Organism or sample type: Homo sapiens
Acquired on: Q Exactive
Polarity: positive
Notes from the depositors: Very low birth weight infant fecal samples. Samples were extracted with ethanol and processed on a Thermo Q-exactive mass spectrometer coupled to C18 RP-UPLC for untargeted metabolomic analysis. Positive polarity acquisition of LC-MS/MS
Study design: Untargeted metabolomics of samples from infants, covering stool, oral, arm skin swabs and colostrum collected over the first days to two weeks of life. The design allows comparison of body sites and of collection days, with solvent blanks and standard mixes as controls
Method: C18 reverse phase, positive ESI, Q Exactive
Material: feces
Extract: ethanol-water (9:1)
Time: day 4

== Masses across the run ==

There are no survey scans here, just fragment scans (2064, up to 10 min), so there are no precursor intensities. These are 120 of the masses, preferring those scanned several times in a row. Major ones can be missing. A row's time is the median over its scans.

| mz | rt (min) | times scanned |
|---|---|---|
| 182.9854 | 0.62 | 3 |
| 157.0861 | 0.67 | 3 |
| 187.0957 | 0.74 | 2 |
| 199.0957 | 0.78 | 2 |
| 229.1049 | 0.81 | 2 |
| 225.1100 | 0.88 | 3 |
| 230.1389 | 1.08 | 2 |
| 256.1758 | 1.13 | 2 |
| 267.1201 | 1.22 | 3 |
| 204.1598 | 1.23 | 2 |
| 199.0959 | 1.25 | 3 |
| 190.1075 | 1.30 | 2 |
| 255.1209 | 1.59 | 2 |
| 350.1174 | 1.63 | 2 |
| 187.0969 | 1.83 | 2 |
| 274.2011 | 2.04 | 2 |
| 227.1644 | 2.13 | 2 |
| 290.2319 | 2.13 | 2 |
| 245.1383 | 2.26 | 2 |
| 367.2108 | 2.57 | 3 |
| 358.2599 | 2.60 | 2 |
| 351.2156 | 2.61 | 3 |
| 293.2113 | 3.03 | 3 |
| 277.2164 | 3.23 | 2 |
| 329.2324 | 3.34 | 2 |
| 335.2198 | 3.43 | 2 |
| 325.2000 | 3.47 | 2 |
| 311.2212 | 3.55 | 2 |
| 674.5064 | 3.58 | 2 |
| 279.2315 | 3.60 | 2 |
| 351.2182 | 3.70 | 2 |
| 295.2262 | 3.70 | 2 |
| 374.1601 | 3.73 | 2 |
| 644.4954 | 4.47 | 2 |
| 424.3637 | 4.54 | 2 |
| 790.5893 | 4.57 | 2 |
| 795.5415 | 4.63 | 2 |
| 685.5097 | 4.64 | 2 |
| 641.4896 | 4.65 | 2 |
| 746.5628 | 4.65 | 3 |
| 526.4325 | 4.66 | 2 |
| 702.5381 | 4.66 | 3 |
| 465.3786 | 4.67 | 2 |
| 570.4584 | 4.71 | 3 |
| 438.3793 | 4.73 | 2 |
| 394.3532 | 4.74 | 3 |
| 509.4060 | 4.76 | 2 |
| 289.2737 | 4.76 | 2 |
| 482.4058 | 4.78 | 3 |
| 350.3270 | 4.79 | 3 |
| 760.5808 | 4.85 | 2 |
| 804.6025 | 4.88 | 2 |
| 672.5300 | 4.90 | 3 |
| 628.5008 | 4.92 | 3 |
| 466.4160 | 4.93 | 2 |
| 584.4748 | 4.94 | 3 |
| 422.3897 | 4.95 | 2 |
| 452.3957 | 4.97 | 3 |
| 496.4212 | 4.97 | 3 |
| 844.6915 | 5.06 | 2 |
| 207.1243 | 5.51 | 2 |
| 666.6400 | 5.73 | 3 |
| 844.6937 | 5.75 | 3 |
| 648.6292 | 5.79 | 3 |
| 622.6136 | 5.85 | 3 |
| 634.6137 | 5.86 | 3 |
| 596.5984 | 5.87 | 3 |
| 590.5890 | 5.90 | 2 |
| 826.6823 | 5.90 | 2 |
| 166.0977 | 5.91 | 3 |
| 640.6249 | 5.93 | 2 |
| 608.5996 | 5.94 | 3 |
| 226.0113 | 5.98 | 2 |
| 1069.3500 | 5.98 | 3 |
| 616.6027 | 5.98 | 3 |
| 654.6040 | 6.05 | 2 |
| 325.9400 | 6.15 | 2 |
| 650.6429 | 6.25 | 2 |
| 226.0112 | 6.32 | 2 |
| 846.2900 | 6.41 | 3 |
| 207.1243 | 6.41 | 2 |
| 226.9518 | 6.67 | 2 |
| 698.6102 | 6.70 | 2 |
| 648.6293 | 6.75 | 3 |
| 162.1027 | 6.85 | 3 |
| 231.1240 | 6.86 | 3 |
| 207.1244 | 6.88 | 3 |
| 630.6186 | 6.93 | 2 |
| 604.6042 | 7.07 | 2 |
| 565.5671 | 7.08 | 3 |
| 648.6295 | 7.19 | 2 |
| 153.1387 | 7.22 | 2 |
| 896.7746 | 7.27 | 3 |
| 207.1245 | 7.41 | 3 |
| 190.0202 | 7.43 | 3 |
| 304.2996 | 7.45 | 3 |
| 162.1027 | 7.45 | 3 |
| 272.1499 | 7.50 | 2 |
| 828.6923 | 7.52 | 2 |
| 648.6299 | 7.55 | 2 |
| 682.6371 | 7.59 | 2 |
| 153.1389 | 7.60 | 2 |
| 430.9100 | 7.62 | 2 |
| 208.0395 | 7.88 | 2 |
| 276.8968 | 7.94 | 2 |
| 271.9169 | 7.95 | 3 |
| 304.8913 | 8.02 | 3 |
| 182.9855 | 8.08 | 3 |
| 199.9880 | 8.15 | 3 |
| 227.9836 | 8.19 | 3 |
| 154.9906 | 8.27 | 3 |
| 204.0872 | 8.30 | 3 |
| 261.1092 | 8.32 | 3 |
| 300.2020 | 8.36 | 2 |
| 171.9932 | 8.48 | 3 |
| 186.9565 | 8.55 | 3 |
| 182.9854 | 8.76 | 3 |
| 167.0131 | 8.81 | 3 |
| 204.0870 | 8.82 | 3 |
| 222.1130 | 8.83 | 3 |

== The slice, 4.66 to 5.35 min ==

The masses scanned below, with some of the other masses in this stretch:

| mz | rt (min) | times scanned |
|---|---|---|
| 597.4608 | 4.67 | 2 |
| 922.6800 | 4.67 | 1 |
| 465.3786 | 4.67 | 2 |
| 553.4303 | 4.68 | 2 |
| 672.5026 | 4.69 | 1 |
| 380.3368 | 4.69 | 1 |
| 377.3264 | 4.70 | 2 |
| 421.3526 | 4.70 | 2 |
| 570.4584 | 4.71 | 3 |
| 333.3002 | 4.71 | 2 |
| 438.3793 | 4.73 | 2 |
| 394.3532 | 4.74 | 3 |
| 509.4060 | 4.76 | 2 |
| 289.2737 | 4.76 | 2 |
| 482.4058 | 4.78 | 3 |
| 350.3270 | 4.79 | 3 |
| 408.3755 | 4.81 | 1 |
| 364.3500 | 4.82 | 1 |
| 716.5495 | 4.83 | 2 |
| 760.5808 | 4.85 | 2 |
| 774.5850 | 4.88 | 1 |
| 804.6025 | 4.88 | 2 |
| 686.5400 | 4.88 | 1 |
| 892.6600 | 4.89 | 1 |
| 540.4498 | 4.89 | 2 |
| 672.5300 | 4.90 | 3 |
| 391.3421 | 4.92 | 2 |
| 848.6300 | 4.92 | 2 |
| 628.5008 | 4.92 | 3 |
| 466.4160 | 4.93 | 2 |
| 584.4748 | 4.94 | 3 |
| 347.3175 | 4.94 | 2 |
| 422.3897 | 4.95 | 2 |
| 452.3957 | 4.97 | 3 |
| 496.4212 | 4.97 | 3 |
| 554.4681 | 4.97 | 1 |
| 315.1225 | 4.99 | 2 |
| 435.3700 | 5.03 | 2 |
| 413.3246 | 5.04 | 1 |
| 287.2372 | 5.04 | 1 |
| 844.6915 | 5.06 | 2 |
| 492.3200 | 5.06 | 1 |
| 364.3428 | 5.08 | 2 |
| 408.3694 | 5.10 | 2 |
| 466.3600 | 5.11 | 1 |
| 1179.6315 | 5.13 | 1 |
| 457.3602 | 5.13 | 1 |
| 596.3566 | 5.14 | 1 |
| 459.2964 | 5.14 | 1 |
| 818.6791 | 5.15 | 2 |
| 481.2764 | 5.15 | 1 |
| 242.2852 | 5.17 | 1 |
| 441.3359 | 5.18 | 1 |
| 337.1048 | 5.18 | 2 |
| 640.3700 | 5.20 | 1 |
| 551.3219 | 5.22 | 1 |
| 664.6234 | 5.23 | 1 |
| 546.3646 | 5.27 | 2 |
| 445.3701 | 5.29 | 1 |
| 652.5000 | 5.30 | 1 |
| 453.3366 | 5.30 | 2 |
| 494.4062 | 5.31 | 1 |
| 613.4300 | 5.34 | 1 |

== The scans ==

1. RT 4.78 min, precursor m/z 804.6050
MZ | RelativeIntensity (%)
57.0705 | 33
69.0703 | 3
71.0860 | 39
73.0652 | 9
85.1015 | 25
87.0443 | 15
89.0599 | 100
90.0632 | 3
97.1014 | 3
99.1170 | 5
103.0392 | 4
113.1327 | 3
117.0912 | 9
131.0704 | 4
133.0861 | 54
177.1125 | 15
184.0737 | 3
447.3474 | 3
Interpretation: Tentatively CCCCCCCCCCCCCCOCCOCCOCCOCCOCCOCCOCCOCCOCCOCCOCCOCCOCCO or a related isomer (C40H82O14, [M+NH4]+). Class: Organooxygen compounds.
Peak formulas, by exact mass: 177.1125 C8H17O4+; 133.0861 C6H13O3+; 131.0704 C6H11O3+; 117.0912 C6H13O2+; 103.0392 C4H7O3+; 99.1170 C7H15+; 89.0599 C4H9O2+; 87.0443 C4H7O2+; 85.1015 C6H13+; 73.0652 C4H9O+; 71.0860 C5H11+; 57.0705 C4H9+

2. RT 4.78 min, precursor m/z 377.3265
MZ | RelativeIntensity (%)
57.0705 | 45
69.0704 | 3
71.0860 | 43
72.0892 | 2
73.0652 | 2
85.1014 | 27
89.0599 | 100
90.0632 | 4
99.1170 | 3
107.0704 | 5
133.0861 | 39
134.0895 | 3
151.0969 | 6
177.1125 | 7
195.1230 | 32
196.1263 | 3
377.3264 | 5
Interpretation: Tentatively 2-[2-[2-(2-tridecoxyethoxy)ethoxy]ethoxy]ethanol, CCCCCCCCCCCCCOCCOCCOCCOCCO or a related isomer (C21H44O5, [M+H]+). Class: Organooxygen compounds.
Peak formulas, by exact mass: 377.3264 C21H45O5+ precursor; 195.1230 C8H19O5+; 151.0969 C6H15O4+; 107.0704 C4H11O3+; 85.1014 C6H13+; 71.0860 C5H11+; 57.0705 C4H9+

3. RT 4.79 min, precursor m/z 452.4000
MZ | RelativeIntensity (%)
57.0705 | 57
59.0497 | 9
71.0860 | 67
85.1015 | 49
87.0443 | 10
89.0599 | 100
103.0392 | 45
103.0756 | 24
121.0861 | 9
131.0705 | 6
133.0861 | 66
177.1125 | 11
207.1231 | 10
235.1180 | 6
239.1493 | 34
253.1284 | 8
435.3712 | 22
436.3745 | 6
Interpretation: By mass alone: 121.0861 C5H13O3+, 103.0392 C4H7O3+, 89.0599 C4H9O2+, 87.0443 C4H7O2+, 85.1015 C6H13+, 71.0860 C5H11+, 59.0497 C3H7O+, 57.0705 C4H9+. Possible markers: 89.0599 (polyethylene glycol unit). No confident formula. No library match.

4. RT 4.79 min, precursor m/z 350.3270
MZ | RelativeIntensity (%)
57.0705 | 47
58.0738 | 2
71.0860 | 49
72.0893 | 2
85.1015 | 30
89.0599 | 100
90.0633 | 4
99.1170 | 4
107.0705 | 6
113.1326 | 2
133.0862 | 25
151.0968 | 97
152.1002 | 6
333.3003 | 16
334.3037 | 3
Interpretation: Tentatively 2-[2-(2-tridecoxyethoxy)ethoxy]ethanol, CCCCCCCCCCCCCOCCOCCOCCO or a related isomer (C19H40O4, [M+NH4]+). Class: Organooxygen compounds.
Peak formulas, by exact mass: 333.3003 C19H41O4+; 151.0968 C6H15O4+; 107.0705 C4H11O3+; 85.1015 C6H13+; 71.0860 C5H11+; 57.0705 C4H9+

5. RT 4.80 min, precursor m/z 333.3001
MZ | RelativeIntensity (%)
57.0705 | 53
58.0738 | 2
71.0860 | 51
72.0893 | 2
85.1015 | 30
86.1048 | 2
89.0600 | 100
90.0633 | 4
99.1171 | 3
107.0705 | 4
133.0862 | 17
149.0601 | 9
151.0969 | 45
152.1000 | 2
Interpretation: Elutes with scan 4, and together they fit one molecule, C19H40O4, as [M+NH4]+ there and [M+H]+ here. Tentatively 2-[2-(2-tridecoxyethoxy)ethoxy]ethanol, CCCCCCCCCCCCCOCCOCCOCCO or a related isomer (C19H40O4, [M+H]+). Class: Organooxygen compounds.
Peak formulas, by exact mass: 151.0969 C6H15O4+; 107.0705 C4H11O3+; 85.1015 C6H13+; 71.0860 C5H11+; 57.0705 C4H9+

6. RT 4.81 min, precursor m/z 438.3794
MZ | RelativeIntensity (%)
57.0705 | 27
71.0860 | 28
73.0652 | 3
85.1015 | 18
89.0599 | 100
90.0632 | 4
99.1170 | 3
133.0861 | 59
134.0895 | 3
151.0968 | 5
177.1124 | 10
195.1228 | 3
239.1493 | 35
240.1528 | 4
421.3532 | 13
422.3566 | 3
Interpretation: Likely formula C23H48O6 ([M+NH4]+, ion C23H52NO6+). Class: Organooxygen compounds.
Peak formulas, by exact mass: 421.3532 C23H49O6+; 239.1493 C10H23O6+; 151.0968 C6H15O4+; 85.1015 C6H13+; 71.0860 C5H11+; 57.0705 C4H9+

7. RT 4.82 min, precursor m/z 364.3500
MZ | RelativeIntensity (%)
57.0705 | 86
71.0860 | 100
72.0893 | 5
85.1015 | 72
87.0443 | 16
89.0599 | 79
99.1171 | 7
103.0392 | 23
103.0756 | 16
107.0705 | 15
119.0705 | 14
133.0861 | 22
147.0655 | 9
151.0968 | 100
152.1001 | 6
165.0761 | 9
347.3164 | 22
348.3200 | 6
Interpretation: By mass alone: 119.0705 C5H11O3+, 107.0705 C4H11O3+, 103.0392 C4H7O3+, 99.1171 C7H15+, 89.0599 C4H9O2+, 87.0443 C4H7O2+, 85.1015 C6H13+, 71.0860 C5H11+, 57.0705 C4H9+. Possible markers: 89.0599 (polyethylene glycol unit). No confident formula. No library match.

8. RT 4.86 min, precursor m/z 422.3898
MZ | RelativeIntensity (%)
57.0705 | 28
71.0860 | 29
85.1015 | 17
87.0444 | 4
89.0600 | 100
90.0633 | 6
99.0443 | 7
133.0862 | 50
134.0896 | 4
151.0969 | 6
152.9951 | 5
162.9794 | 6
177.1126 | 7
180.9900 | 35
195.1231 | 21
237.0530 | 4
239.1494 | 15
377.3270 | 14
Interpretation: By mass alone: 89.0600 C4H9O2+, 85.1015 C6H13+, 71.0860 C5H11+, 57.0705 C4H9+. Possible markers: 89.0600 (polyethylene glycol unit). No confident formula. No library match.

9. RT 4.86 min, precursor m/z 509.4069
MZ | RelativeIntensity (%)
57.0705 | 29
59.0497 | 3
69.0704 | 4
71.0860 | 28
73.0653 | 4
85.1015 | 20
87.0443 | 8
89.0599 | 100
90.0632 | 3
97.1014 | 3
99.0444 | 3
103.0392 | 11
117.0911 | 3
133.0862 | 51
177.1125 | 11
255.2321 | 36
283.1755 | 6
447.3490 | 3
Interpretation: By mass alone: 103.0392 C4H7O3+, 89.0599 C4H9O2+, 87.0443 C4H7O2+, 85.1015 C6H13+, 71.0860 C5H11+, 57.0705 C4H9+. Possible markers: 89.0599 (polyethylene glycol unit). Candidate ion formulas, none certain: C27H57O8+ 0.15. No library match.

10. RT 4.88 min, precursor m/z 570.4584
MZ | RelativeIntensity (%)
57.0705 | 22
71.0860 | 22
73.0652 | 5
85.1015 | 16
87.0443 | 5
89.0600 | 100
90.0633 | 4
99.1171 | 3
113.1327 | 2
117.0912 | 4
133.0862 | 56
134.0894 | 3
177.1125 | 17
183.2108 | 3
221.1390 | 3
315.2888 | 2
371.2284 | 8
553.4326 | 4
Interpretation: Tentatively CCCCCCCCCCCCCOCCOCCOCCOCCOCCOCCOCCOCCO or a related isomer (C29H60O9, [M+NH4]+). Class: Organooxygen compounds.
Possible structures for C29H60O9 [M+NH4]+ (probability): 0.41 CCCCCCCCCCCCCOCCOCCOCCOCCOCCOCCOCCOCCO; 0.10 CC(C)CCCCCCCCCCOCCOCCOCCOCCOCCOCCOCCOCCO; 0.49 something else
Peak formulas, by exact mass: 371.2284 C16H35O9+; 177.1125 C8H17O4+; 133.0862 C6H13O3+; 89.0600 C4H9O2+; 87.0443 C4H7O2+; 85.1015 C6H13+; 73.0652 C4H9O+; 71.0860 C5H11+; 57.0705 C4H9+

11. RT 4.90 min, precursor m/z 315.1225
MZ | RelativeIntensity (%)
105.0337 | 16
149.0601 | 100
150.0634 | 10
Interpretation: [M+H]+ of C18H18O5, probably Diethylene glycol dibenzoate, O=C(OCCOCCOC(=O)c1ccccc1)c1ccccc1.
Possible structures for C18H18O5 [M+H]+ (probability): 0.84 Diethylene glycol dibenzoate, O=C(OCCOCCOC(=O)c1ccccc1)c1ccccc1; 0.16 something else
Peak formulas, by exact mass: 149.0601 C9H9O2+ (piece *CCOC(=O)c1ccccc1); 105.0337 C7H5O+ benzoyl

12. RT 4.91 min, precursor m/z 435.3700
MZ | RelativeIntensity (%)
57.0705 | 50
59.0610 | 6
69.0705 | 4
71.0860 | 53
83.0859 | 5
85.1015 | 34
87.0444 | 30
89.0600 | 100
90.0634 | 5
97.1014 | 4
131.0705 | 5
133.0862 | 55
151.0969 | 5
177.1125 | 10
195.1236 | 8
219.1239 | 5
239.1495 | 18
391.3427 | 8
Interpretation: Tentatively CCCCCCCCCCCCCCOCCOCCOCCOCCOCCO or a related isomer (C24H50O6, [M+H]+). Class: Organooxygen compounds.
Peak formulas, by exact mass: 391.3427 C22H47O5+; 239.1495 C10H23O6+; 219.1239 C10H19O5+; 195.1236 C8H19O5+; 151.0969 C6H15O4+; 131.0705 C6H11O3+; 87.0444 C4H7O2+; 85.1015 C6H13+; 83.0859 C6H11+; 71.0860 C5H11+; 69.0705 C5H9+; 57.0705 C4H9+

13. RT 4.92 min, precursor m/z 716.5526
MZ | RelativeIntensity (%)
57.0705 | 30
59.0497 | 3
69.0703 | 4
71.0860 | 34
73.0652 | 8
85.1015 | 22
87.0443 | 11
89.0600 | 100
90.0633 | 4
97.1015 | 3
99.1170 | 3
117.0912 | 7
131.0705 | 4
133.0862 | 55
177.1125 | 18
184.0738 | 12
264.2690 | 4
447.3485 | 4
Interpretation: Tentatively CCCCCCCCCCCCCCOCCOCCOCCOCCOCCOCCOCCOCCOCCOCCOCCO or a related isomer (C36H74O12, [M+NH4]+). Class: Organooxygen compounds.
Peak formulas, by exact mass: 177.1125 C8H17O4+; 133.0862 C6H13O3+; 117.0912 C6H13O2+; 89.0600 C4H9O2+; 87.0443 C4H7O2+; 85.1015 C6H13+; 73.0652 C4H9O+; 71.0860 C5H11+; 57.0705 C4H9+

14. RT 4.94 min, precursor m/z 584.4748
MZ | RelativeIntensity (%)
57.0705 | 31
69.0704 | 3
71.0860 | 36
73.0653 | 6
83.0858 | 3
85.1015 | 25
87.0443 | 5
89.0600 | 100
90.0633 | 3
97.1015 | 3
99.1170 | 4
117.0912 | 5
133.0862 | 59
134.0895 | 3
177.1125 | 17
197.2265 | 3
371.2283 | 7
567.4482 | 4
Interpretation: Tentatively CCCCCCCCCCCCCCOCCOCCOCCOCCOCCOCCOCCOCCO or a related isomer (C30H62O9, [M+NH4]+). Class: Organooxygen compounds.
Peak formulas, by exact mass: 371.2283 C16H35O9+; 177.1125 C8H17O4+; 133.0862 C6H13O3+; 117.0912 C6H13O2+; 99.1170 C7H15+; 89.0600 C4H9O2+; 87.0443 C4H7O2+; 85.1015 C6H13+; 73.0653 C4H9O+; 71.0860 C5H11+; 57.0705 C4H9+

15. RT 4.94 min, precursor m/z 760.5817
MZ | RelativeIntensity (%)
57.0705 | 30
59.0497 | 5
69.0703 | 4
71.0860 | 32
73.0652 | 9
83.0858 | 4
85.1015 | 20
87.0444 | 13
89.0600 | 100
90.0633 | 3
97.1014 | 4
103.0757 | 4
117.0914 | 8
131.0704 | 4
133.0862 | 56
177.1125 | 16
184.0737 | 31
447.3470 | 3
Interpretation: By mass alone: 89.0600 C4H9O2+, 87.0444 C4H7O2+, 85.1015 C6H13+, 73.0652 C4H9O+, 71.0860 C5H11+, 57.0705 C4H9+. Possible markers: 89.0600 (polyethylene glycol unit). No confident formula. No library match.

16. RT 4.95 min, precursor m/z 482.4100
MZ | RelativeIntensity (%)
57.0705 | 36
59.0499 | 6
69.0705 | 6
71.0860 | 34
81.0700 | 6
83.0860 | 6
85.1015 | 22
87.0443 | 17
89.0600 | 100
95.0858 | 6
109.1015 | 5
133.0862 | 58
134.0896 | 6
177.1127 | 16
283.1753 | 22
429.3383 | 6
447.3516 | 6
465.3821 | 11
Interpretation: Neutral losses: NH3 to 465.3821. By mass alone: 95.0858 C7H11+, 89.0600 C4H9O2+, 87.0443 C4H7O2+, 85.1015 C6H13+, 83.0860 C6H11+, 81.0700 C6H9+, 71.0860 C5H11+, 69.0705 C5H9+, 59.0499 C3H7O+, 57.0705 C4H9+. Possible markers: 89.0600 (polyethylene glycol unit). No confident formula. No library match.

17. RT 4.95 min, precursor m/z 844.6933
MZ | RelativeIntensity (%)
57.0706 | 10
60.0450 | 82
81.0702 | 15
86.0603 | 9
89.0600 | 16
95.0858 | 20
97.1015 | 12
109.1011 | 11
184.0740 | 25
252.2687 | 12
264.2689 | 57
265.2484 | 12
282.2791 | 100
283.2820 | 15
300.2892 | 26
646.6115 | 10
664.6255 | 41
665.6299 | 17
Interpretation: Ion formula probably C48H94NO10+. A better scan would help confirm this.
Peak formulas, by exact mass: 664.6255 C42H82NO4+; 646.6115 C42H80NO3+; 300.2892 C18H38NO2+; 282.2791 C18H36NO+; 264.2689 C18H34N+; 252.2687 C17H34N+; 109.1011 C8H13+; 97.1015 C7H13+; 95.0858 C7H11+; 86.0603 C4H8NO+; 81.0702 C6H9+; 60.0450 C2H6NO+; 57.0706 C4H9+

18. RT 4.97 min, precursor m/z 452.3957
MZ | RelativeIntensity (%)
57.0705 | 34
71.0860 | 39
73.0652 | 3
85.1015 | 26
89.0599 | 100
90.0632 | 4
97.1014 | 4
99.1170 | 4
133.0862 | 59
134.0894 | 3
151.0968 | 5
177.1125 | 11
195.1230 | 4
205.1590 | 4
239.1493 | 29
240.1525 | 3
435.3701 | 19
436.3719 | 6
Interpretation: Comes out with scan 12, and the two masses fit one molecule, C24H50O6, as [M+H]+ there and [M+NH4]+ here. Tentatively CCCCCCCCCCCCCCOCCOCCOCCOCCOCCO or a related isomer (C24H50O6, [M+NH4]+). Class: Organooxygen compounds.
Peak formulas, by exact mass: 435.3701 C24H51O6+; 239.1493 C10H23O6+; 205.1590 C14H21O+; 151.0968 C6H15O4+; 85.1015 C6H13+; 71.0860 C5H11+; 57.0705 C4H9+

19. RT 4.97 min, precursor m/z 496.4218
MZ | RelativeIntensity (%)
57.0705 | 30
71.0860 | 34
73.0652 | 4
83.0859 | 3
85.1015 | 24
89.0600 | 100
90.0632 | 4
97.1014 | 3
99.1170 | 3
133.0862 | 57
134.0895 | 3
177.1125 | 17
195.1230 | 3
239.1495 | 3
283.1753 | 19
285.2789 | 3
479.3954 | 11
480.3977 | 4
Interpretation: Tentatively 3,6,9,12,15,18-Hexaoxadotriacontan-1-ol, CCCCCCCCCCCCCCOCCOCCOCCOCCOCCOCCO or a related isomer (C26H54O7, [M+NH4]+). Class: Organooxygen compounds.
Peak formulas, by exact mass: 479.3954 C26H55O7+; 283.1753 C12H27O7+; 85.1015 C6H13+; 71.0860 C5H11+; 57.0705 C4H9+

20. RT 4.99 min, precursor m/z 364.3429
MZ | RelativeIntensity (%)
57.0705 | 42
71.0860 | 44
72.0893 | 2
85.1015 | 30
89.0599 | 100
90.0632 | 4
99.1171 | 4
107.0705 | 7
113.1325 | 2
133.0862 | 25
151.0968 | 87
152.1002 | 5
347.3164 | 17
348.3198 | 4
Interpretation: Tentatively 2-[2-(2-tetradecoxyethoxy)ethoxy]ethanol, CCCCCCCCCCCCCCOCCOCCOCCO or a related isomer (C20H42O4, [M+NH4]+). Class: Organooxygen compounds.
Peak formulas, by exact mass: 347.3164 C20H43O4+; 151.0968 C6H15O4+; 107.0705 C4H11O3+; 85.1015 C6H13+; 71.0860 C5H11+; 57.0705 C4H9+

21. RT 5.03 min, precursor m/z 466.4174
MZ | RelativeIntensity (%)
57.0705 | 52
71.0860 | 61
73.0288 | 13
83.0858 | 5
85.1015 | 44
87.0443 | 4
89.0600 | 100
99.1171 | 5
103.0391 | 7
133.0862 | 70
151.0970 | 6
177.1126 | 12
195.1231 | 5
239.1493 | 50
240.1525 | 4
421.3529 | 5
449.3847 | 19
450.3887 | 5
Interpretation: By mass alone: 103.0391 C4H7O3+, 99.1171 C7H15+, 89.0600 C4H9O2+, 85.1015 C6H13+, 73.0288 C3H5O2+, 71.0860 C5H11+, 57.0705 C4H9+. Possible markers: 89.0600 (polyethylene glycol unit). No confident formula. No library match.

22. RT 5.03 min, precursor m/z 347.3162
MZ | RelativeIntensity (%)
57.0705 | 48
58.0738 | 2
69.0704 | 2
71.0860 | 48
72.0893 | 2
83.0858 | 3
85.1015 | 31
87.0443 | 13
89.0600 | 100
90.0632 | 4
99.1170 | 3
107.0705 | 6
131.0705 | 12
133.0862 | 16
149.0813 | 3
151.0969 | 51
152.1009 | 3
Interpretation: [M+H]+ of C20H42O4; probably 2-[2-(2-tetradecoxyethoxy)ethoxy]ethanol, CCCCCCCCCCCCCCOCCOCCOCCO or a near isomer. Class: Organooxygen compounds.
Peak formulas, by exact mass: 151.0969 C6H15O4+; 131.0705 C6H11O3+; 107.0705 C4H11O3+; 87.0443 C4H7O2+; 85.1015 C6H13+; 71.0860 C5H11+; 57.0705 C4H9+

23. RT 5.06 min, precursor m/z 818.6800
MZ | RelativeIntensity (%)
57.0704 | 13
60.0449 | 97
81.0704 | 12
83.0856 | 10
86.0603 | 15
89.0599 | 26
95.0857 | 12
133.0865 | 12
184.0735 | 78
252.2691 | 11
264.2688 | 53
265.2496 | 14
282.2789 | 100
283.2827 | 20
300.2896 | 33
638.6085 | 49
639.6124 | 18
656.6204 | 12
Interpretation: By mass alone: 133.0865 C6H13O3+, 95.0857 C7H11+, 89.0599 C4H9O2+, 86.0603 C4H8NO+, 83.0856 C6H11+, 81.0704 C6H9+, 60.0449 C2H6NO+, 57.0704 C4H9+. Possible markers: 89.0599 (polyethylene glycol unit). No confident formula. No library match.

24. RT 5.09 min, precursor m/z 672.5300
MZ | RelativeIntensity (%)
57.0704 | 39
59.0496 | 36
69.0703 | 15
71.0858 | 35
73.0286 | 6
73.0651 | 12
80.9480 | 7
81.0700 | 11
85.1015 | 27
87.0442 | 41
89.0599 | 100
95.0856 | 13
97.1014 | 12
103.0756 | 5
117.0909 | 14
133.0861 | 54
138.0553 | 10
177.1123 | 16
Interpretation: Tentatively CCCCCCCCCCCCCCOCCOCCOCCOCCOCCOCCOCCOCCOCCOCCO or a related isomer (C34H70O11, [M+NH4]+). Class: Organooxygen compounds.
Peak formulas, by exact mass: 177.1123 C8H17O4+; 133.0861 C6H13O3+; 117.0909 C6H13O2+; 103.0756 C5H11O2+; 97.1014 C7H13+; 95.0856 C7H11+; 89.0599 C4H9O2+; 87.0442 C4H7O2+; 85.1015 C6H13+; 81.0700 C6H9+; 73.0651 C4H9O+; 73.0286 C3H5O2+; 71.0858 C5H11+; 69.0703 C5H9+; 59.0496 C3H7O+; 57.0704 C4H9+

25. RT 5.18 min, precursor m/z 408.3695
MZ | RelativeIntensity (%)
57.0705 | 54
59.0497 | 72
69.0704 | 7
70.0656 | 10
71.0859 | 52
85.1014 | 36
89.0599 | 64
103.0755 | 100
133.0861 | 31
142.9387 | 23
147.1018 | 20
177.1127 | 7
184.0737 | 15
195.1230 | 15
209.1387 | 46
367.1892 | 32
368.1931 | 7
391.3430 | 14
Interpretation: Tentatively 1-[2-[2-[2-(2-methoxyethoxy)ethoxy]ethoxy]ethoxy]tridecane, CCCCCCCCCCCCCOCCOCCOCCOCCOC or a related isomer (C22H46O5, [M+NH4]+). Class: Organooxygen compounds.
Peak formulas, by exact mass: 391.3430 C22H47O5+; 209.1387 C9H21O5+; 195.1230 C8H19O5+; 147.1018 C7H15O3+; 103.0755 C5H11O2+; 85.1014 C6H13+; 71.0859 C5H11+; 69.0704 C5H9+; 59.0497 C3H7O+; 57.0705 C4H9+

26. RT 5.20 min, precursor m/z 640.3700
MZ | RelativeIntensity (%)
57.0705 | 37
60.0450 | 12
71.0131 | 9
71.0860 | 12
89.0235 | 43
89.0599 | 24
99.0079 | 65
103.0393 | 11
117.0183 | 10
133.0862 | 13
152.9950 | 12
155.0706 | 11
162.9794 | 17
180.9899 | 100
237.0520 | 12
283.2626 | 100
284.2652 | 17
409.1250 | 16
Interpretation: By mass alone: 103.0393 C4H7O3+, 99.0079 C4H3O3+, 89.0599 C4H9O2+, 89.0235 C3H5O3+, 71.0860 C5H11+, 71.0131 C3H3O2+, 60.0450 C2H6NO+, 57.0705 C4H9+. Possible markers: 89.0599 (polyethylene glycol unit). No confident formula. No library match.

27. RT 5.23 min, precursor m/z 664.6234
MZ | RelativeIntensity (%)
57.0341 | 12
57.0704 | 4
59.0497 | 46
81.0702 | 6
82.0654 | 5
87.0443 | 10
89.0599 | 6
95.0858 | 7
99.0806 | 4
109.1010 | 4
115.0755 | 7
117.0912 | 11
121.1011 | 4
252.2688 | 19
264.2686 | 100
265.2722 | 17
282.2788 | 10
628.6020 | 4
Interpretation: Likely formula C42H81NO4 ([M+H]+, ion C42H82NO4+).
Peak formulas, by exact mass: 628.6020 C42H78NO2+; 282.2788 C18H36NO+; 264.2686 C18H34N+; 252.2688 C17H34N+; 117.0912 C6H13O2+; 115.0755 C6H11O2+; 95.0858 C7H11+; 87.0443 C4H7O2+; 82.0654 C5H8N+; 81.0702 C6H9+; 59.0497 C3H7O+; 57.0704 C4H9+; 57.0341 C3H5O+

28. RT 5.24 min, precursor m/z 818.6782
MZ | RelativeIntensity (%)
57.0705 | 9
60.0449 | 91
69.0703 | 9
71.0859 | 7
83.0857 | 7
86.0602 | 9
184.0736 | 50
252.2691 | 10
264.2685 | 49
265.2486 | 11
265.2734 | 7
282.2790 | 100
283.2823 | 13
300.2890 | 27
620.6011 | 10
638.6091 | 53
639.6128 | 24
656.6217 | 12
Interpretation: By mass alone: 86.0602 C4H8NO+, 83.0857 C6H11+, 71.0859 C5H11+, 69.0703 C5H9+, 60.0449 C2H6NO+, 57.0705 C4H9+. No confident formula. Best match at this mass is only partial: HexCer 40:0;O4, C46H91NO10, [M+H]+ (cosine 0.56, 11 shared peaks).

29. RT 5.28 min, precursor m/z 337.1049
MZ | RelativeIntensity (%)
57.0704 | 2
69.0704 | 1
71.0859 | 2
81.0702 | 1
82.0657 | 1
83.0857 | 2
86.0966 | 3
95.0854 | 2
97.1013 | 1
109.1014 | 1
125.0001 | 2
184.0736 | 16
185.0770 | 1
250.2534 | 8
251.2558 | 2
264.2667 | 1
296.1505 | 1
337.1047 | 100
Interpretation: By mass alone: 109.1014 C8H13+, 97.1013 C7H13+, 95.0854 C7H11+, 86.0966 C5H12N+, 83.0857 C6H11+, 82.0657 C5H8N+, 81.0702 C6H9+, 71.0859 C5H11+, 69.0704 C5H9+, 57.0704 C4H9+. No confident formula. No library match.

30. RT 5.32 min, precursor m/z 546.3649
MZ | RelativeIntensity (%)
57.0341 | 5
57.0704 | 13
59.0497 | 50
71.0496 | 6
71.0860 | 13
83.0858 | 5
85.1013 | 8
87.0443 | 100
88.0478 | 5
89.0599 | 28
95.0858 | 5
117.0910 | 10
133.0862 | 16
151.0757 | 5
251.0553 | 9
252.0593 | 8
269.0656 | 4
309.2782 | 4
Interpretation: Ion formula probably C28H52NO9+.
Peak formulas, by exact mass: 309.2782 C20H37O2+; 269.0656 C12H13O7+; 251.0553 C12H11O6+; 151.0757 C9H11O2+; 133.0862 C6H13O3+; 117.0910 C6H13O2+; 95.0858 C7H11+; 89.0599 C4H9O2+; 87.0443 C4H7O2+; 85.1013 C6H13+; 83.0858 C6H11+; 71.0860 C5H11+; 71.0496 C4H7O+; 59.0497 C3H7O+; 57.0704 C4H9+; 57.0341 C3H5O+

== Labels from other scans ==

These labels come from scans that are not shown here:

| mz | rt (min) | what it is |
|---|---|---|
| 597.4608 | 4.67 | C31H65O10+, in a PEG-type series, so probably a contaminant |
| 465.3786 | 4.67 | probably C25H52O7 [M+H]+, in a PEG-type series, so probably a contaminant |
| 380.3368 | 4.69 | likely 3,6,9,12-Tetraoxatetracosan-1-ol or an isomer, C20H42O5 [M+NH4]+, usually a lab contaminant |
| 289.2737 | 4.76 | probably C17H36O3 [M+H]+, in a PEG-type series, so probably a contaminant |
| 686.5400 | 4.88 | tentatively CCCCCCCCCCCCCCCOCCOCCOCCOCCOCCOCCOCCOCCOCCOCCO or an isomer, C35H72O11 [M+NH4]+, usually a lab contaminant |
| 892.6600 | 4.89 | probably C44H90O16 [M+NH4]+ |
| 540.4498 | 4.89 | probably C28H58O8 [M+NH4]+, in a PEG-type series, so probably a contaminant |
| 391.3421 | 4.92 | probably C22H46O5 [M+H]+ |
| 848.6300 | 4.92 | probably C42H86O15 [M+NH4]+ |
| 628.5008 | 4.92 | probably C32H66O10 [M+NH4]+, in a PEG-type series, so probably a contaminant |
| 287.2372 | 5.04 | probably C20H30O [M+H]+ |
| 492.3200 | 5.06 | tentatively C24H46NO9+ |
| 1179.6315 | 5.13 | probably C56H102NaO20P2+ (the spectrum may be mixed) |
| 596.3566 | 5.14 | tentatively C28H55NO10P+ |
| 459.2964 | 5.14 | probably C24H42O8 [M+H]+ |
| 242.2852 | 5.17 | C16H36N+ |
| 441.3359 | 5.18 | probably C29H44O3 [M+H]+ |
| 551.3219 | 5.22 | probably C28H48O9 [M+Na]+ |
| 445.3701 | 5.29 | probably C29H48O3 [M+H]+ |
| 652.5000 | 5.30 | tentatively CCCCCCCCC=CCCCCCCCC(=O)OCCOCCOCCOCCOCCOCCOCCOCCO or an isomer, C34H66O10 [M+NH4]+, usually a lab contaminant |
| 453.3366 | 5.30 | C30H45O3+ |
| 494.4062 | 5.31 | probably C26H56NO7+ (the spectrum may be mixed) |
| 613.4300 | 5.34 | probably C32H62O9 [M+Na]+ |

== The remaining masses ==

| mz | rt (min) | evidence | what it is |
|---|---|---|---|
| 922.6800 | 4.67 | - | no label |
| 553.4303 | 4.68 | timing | probably [M+H]+ of the molecule that gives 570.4584 (tentatively CCCCCCCCCCCCCOCCOCCOCCOCCOCCOCCOCCOCCO or an isomer), usually a lab contaminant |
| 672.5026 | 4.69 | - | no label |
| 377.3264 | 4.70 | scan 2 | tentatively 2-[2-[2-(2-tridecoxyethoxy)ethoxy]ethoxy]ethanol or an isomer, C21H44O5 [M+H]+, usually a lab contaminant |
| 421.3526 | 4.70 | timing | probably [M+H]+ of the molecule that gives 438.3793 (C23H48O6), in a PEG-type series, so probably a contaminant |
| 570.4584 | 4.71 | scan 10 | tentatively CCCCCCCCCCCCCOCCOCCOCCOCCOCCOCCOCCOCCO or an isomer, C29H60O9 [M+NH4]+, usually a lab contaminant |
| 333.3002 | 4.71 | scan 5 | tentatively 2-[2-(2-tridecoxyethoxy)ethoxy]ethanol or an isomer, C19H40O4 [M+H]+, usually a lab contaminant |
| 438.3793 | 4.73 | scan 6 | probably C23H48O6 [M+NH4]+, in a PEG-type series, so probably a contaminant |
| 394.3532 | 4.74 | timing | probably [M+NH4]+ of the molecule that gives 377.3264 (C21H44O5), usually a lab contaminant |
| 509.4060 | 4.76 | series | probably a PEG-type polymer or detergent, in a series with steps of C2H4O |
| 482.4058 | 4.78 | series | probably a PEG-type polymer or detergent, in a series with steps of C2H4O |
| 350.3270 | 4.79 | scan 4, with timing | probably [M+NH4]+ of the molecule that gives 333.3002 (tentatively 2-[2-(2-tridecoxyethoxy)ethoxy]ethanol or an isomer), usually a lab contaminant |
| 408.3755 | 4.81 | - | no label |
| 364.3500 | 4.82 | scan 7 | no label |
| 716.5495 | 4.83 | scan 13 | tentatively CCCCCCCCCCCCCCOCCOCCOCCOCCOCCOCCOCCOCCOCCOCCOCCO or an isomer, C36H74O12 [M+NH4]+, usually a lab contaminant |
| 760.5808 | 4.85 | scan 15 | no label |
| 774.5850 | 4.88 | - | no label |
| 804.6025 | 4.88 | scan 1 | tentatively CCCCCCCCCCCCCCOCCOCCOCCOCCOCCOCCOCCOCCOCCOCCOCCOCCOCCO or an isomer, C40H82O14 [M+NH4]+, usually a lab contaminant |
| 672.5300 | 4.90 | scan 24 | tentatively CCCCCCCCCCCCCCOCCOCCOCCOCCOCCOCCOCCOCCOCCOCCO or an isomer, C34H70O11 [M+NH4]+, usually a lab contaminant |
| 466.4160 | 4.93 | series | probably a PEG-type polymer or detergent, in a series with steps of C2H4O |
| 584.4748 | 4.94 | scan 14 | tentatively CCCCCCCCCCCCCCOCCOCCOCCOCCOCCOCCOCCOCCO or an isomer, C30H62O9 [M+NH4]+, usually a lab contaminant |
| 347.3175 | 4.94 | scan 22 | likely 2-[2-(2-tetradecoxyethoxy)ethoxy]ethanol or an isomer, C20H42O4 [M+H]+, usually a lab contaminant |
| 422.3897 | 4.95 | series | probably a PEG-type polymer or detergent, in a series with steps of C2H4O |
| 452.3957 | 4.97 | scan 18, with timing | probably [M+NH4]+ of the molecule that gives 435.3700 (tentatively CCCCCCCCCCCCCCOCCOCCOCCOCCOCCO or an isomer), usually a lab contaminant |
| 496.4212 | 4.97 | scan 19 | tentatively 3,6,9,12,15,18-Hexaoxadotriacontan-1-ol or an isomer, C26H54O7 [M+NH4]+, usually a lab contaminant |
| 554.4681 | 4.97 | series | probably a PEG-type polymer or detergent, in a series with steps of C2H4O |
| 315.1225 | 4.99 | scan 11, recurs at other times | likely Diethylene glycol dibenzoate, C18H18O5 [M+H]+, usually a lab contaminant (perhaps background, or a peak's tail) |
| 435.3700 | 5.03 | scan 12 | tentatively CCCCCCCCCCCCCCOCCOCCOCCOCCOCCO or an isomer, C24H50O6 [M+H]+, usually a lab contaminant |
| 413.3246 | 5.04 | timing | probably [M+Na]+ of the molecule that gives 408.3694 (C22H46O5), usually a lab contaminant |
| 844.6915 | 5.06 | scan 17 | tentatively C48H94NO10+ |
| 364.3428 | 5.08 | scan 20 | tentatively 2-[2-(2-tetradecoxyethoxy)ethoxy]ethanol or an isomer, C20H42O4 [M+NH4]+, usually a lab contaminant |
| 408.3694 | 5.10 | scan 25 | tentatively 1-[2-[2-[2-(2-methoxyethoxy)ethoxy]ethoxy]ethoxy]tridecane or an isomer, C22H46O5 [M+NH4]+, usually a lab contaminant |
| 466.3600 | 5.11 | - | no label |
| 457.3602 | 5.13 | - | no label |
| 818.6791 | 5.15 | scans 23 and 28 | no label |
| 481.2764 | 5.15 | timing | probably [M+Na]+ of the molecule that gives 459.2964 (C24H42O8) |
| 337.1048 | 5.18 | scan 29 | no label |
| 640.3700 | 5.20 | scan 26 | no label |
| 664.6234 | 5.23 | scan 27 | probably C42H81NO4 [M+H]+ |
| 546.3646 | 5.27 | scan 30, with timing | probably [M+NH4]+ of the molecule that gives 551.3219 (C28H48O9) |

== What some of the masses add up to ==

- At 4.70 min, 2 masses probably come from one molecule, tentatively 2-[2-[2-(2-tridecoxyethoxy)ethoxy]ethoxy]ethanol or an isomer (C21H44O5), usually a lab contaminant: 377.3264 [M+H]+ and 394.3532 [M+NH4]+.
- At 4.71 min, 2 masses probably come from one molecule, tentatively CCCCCCCCCCCCCOCCOCCOCCOCCOCCOCCOCCOCCO or an isomer (C29H60O9), usually a lab contaminant: 570.4584 [M+NH4]+ and 553.4303 [M+H]+.
- At 4.71 min, 2 masses probably come from one molecule, tentatively 2-[2-(2-tridecoxyethoxy)ethoxy]ethanol or an isomer (C19H40O4), usually a lab contaminant: 333.3002 [M+H]+ and 350.3270 [M+NH4]+.
- At 4.73 min, 2 masses probably come from one molecule, C23H48O6, in a PEG-type series, so probably a contaminant: 438.3793 [M+NH4]+ and 421.3526 [M+H]+.
- At 5.03 min, 2 masses probably come from one molecule, tentatively CCCCCCCCCCCCCCOCCOCCOCCOCCOCCO or an isomer (C24H50O6), usually a lab contaminant: 435.3700 [M+H]+ and 452.3957 [M+NH4]+.
- At 5.10 min, 2 masses probably come from one molecule, tentatively 1-[2-[2-[2-(2-methoxyethoxy)ethoxy]ethoxy]ethoxy]tridecane or an isomer (C22H46O5), usually a lab contaminant: 408.3694 [M+NH4]+ and 413.3246 [M+Na]+.
- At 5.14 min, 2 masses probably come from one molecule, C24H42O8: 459.2964 [M+H]+ and 481.2764 [M+Na]+.
- At 5.22 min, 2 masses probably come from one molecule, C28H48O9: 551.3219 [M+Na]+ and 546.3646 [M+NH4]+.